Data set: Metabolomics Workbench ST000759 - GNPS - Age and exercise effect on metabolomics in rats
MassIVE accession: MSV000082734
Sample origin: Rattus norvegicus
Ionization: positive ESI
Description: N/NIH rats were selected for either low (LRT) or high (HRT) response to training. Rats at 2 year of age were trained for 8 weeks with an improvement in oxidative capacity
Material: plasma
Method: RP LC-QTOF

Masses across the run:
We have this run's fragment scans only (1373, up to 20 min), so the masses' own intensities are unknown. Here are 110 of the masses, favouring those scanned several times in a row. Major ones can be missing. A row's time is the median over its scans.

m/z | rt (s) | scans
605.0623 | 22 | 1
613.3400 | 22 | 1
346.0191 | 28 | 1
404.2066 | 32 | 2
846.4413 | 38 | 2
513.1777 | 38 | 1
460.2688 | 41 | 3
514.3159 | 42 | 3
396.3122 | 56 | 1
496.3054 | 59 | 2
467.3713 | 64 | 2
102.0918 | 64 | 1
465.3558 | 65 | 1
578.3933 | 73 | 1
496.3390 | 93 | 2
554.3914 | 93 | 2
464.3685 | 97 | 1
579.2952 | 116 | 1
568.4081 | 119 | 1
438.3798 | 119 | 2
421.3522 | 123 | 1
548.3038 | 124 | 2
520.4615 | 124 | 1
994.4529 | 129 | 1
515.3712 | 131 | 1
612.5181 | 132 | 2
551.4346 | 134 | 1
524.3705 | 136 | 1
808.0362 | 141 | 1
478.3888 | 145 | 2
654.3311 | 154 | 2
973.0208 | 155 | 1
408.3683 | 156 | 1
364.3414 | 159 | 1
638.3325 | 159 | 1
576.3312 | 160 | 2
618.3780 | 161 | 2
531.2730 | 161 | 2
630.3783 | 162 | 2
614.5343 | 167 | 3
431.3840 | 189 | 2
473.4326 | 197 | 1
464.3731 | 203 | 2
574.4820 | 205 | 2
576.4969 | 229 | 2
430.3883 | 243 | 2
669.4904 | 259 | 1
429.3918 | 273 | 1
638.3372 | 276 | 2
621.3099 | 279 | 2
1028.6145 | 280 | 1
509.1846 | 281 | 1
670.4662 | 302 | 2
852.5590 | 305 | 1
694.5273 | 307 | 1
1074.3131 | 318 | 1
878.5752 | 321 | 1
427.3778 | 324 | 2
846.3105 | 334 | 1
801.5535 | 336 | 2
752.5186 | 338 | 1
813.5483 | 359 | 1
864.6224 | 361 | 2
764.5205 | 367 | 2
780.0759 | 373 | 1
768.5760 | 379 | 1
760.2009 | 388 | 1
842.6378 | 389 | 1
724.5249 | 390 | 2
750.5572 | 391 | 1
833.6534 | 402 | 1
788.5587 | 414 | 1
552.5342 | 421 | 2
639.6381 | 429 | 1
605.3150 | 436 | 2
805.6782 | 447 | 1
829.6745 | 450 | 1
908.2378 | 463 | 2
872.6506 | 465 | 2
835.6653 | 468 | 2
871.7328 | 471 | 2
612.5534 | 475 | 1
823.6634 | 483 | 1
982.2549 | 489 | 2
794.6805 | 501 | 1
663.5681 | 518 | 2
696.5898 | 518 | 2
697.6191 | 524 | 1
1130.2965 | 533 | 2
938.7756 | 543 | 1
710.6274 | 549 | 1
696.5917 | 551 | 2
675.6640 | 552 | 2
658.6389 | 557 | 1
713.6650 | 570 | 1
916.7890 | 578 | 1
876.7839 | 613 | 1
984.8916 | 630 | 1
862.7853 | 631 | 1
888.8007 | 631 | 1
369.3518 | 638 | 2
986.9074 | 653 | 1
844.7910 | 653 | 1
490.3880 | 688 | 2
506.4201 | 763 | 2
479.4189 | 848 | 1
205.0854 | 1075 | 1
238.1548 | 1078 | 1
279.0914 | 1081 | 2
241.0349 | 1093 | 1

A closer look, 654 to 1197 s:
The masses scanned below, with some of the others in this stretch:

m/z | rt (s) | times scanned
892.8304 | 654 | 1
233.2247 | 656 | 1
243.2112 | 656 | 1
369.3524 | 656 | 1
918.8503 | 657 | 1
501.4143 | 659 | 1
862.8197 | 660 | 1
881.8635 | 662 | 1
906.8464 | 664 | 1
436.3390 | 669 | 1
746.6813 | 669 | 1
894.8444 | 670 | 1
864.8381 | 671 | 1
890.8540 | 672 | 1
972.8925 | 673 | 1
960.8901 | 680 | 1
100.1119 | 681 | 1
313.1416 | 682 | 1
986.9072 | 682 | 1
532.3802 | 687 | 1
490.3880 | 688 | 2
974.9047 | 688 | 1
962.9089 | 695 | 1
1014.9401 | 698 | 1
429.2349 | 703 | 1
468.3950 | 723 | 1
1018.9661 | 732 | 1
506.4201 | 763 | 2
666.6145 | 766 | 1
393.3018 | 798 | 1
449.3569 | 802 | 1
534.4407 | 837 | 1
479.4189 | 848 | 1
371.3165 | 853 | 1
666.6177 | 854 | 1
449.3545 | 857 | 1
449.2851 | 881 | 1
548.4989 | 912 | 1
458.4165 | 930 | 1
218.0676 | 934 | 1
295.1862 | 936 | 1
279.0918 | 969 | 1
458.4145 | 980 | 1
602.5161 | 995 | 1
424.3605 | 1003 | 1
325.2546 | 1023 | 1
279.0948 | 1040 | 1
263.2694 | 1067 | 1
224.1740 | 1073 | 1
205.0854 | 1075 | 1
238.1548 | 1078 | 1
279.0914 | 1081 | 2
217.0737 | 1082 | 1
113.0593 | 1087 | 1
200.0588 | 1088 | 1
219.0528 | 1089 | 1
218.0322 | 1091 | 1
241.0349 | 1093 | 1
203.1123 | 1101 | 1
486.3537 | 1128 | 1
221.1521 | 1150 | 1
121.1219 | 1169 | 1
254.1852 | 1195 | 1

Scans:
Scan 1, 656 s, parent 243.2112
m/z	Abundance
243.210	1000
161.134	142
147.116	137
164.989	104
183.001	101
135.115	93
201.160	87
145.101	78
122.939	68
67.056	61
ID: Best ion formula, uncertain: C18H27+. The call may need more than this one scan.

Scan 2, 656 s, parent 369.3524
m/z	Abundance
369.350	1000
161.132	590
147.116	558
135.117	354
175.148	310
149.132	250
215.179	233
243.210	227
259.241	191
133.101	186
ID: The ion is C27H45+. Estimated probability 1.00.
Annotated peaks: 369.350 = C27H45+ (precursor); 259.241 = C19H31+ (C8H14 lost); 243.210 = C18H27+ (C9H18 lost); 215.179 = C16H23+ (C11H22 lost); 175.148 = C13H19+ (C14H26 lost); 161.132 = C12H17+; 149.132 = C11H17+; 147.116 = C11H15+; 135.117 = C10H15+; 133.101 = C10H13+

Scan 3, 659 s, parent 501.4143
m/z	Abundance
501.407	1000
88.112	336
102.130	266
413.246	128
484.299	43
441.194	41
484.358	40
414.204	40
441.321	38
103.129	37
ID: By mass alone: 88.112 C5H14N+.

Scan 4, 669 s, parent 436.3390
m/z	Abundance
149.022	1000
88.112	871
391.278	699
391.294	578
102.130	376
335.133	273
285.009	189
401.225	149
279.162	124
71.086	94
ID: The ion is C26H46NO4+. This scan alone may not settle the call.

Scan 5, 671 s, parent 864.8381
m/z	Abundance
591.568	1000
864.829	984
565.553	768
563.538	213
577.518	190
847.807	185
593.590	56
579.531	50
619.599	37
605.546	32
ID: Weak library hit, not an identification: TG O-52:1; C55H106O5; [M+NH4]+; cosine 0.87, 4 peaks.

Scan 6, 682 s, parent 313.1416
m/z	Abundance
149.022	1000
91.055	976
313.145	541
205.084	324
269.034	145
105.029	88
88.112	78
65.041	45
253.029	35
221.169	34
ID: By mass alone: 91.055 C7H7+, 88.112 C5H14N+.

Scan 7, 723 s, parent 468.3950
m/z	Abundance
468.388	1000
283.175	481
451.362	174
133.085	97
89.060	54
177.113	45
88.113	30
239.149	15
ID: By mass alone: 89.060 C4H9O2+, 88.113 C5H14N+.

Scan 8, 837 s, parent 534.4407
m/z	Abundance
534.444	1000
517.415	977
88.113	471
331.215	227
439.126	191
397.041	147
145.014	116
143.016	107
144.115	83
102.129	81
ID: Neutral losses: NH3 to 517.415. By mass alone: 145.014 C5H5O5+, 88.113 C5H14N+. Formula candidates: C35H56N3O+, score 0.28.

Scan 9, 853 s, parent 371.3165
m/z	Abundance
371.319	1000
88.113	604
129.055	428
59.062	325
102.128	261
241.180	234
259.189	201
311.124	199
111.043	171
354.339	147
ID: By mass alone: 129.055 C6H9O3+, 102.128 C6H16N+, 88.113 C5H14N+.

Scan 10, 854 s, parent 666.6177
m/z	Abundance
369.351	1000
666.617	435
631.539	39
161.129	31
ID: Lipid: CE 18:2 (C45H76O2, [M+NH4]+).
Annotated peaks: 666.617 = C45H80NO2+ (precursor); 369.351 = C27H45+

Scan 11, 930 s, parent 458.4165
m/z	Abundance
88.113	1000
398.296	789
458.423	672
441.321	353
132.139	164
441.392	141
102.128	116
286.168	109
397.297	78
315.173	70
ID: Neutral losses: NH3 to 441.392. By mass alone: 132.139 C7H18NO+, 102.128 C6H16N+.

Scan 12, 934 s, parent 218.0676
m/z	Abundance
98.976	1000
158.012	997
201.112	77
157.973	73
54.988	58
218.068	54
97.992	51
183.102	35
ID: Likely calcium adduct ion: CaC5H17NO4Na+. Estimated probability 0.55.

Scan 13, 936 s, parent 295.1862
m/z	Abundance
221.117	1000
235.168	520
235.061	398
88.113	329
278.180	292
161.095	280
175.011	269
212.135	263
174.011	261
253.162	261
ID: By mass alone: 88.113 C5H14N+.

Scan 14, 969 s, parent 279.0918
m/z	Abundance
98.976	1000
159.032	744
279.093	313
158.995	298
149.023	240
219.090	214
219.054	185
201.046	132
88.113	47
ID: Likely metal adduct ion. Estimated probability 0.62.

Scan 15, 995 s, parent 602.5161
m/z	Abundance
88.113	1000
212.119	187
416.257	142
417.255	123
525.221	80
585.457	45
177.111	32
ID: By mass alone: 88.113 C5H14N+. Formula candidates: C38H68NO4+, score 0.10.

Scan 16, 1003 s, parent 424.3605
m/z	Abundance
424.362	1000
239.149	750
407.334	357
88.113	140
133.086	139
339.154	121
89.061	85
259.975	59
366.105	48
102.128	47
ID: Neutral losses: NH3 to 407.334. By mass alone: 133.086 C6H13O3+, 102.128 C6H16N+, 89.061 C4H9O2+, 88.113 C5H14N+.

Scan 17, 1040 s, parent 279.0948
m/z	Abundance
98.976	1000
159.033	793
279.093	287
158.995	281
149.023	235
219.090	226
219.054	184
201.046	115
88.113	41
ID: Likely metal adduct ion. Estimated probability 0.62.

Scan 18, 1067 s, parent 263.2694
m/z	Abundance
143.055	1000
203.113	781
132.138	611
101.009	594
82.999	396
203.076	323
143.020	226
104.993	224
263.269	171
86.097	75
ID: Possibly a dimer of the ion at 132.138. By mass alone: 132.138 C7H18NO+.

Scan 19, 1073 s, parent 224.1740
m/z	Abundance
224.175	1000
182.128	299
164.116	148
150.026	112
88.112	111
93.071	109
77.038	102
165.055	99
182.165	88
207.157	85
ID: [M+H]+ of C12H21N3O; best candidate, uncertain: N-hexyl-1,5-dimethylpyrazole-3-carboxamide, CCCCCCNC(=O)c1cc(C)n(C)n1. Estimated probability 0.55.
Annotated peaks: 224.175 = C12H22N3O+ (precursor); 182.165 = C10H20N3+ (C2H2O lost); 182.128 = C9H16N3O+ (C3H6 lost); 93.071 = C7H9+ (C5H13N3O lost); 88.112 = C5H14N+ (C7H8N2O lost); 77.038 = C6H5+ (C6H17N3O lost)
Structure candidates for C12H21N3O [M+H]+, most likely first: N-hexyl-1,5-dimethylpyrazole-3-carboxamide, CCCCCCNC(=O)c1cc(C)n(C)n1 (0.55); not listed (0.45)

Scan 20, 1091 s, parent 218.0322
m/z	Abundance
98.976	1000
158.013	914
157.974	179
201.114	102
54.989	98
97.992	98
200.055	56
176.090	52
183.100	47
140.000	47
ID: Likely calcium adduct ion: CaC6H12NO5+. Estimated probability 0.62.

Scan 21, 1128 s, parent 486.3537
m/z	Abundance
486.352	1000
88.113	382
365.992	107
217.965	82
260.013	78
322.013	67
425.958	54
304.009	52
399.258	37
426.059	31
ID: By mass alone: 88.113 C5H14N+.

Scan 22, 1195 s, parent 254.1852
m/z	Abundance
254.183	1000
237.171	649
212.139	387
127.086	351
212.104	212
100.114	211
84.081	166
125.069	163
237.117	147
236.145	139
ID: Neutral losses: C3H6 to 212.139. By mass alone: 84.081 C5H10N+.

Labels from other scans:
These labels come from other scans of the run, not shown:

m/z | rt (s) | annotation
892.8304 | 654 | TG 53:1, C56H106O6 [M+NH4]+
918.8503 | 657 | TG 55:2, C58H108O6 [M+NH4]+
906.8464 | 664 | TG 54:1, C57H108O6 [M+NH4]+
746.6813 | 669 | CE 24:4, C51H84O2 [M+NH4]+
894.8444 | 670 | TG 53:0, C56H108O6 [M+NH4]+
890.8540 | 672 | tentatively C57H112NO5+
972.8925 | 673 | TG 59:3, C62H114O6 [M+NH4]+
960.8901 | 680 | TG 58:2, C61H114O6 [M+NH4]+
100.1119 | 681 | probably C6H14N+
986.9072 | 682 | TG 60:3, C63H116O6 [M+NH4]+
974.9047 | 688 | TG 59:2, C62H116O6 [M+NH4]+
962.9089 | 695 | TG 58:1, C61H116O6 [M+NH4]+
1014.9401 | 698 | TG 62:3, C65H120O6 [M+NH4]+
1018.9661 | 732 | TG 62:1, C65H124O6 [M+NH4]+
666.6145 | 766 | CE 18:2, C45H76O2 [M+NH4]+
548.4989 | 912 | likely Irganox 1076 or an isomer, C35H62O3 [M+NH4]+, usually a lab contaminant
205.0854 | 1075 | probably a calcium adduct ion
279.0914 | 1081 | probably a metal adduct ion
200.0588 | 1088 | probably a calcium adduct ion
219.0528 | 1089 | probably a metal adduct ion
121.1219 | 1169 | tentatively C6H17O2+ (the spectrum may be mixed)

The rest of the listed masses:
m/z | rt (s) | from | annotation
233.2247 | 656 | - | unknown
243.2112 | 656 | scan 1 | tentatively C18H27+
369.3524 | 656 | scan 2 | C27H45+
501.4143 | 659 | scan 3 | unknown
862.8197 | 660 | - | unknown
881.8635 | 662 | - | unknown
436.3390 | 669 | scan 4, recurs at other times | probably C26H46NO4+ (perhaps background, or a peak's tail)
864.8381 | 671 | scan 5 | unknown
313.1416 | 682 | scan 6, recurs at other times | unknown (perhaps background, or a peak's tail)
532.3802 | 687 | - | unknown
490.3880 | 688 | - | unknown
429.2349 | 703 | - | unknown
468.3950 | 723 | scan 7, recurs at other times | unknown (perhaps background, or a peak's tail)
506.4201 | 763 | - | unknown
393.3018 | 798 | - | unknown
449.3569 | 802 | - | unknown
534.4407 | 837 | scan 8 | unknown
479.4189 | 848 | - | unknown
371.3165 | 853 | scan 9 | unknown
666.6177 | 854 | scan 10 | CE 18:2, C45H76O2 [M+NH4]+
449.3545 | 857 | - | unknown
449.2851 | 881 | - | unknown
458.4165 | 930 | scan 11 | unknown
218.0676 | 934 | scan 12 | probably a calcium adduct ion
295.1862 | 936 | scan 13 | unknown
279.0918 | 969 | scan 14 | probably a metal adduct ion
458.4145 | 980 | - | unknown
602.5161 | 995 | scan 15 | unknown
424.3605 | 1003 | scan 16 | unknown
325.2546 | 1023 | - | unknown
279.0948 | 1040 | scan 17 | probably a metal adduct ion
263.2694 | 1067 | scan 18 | unknown
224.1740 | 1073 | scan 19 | tentatively N-hexyl-1,5-dimethylpyrazole-3-carboxamide, C12H21N3O [M+H]+
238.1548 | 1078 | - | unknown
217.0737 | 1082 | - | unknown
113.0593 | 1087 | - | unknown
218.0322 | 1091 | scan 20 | probably a calcium adduct ion
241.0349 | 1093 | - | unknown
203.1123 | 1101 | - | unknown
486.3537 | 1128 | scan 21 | unknown
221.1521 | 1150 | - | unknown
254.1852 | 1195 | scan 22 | unknown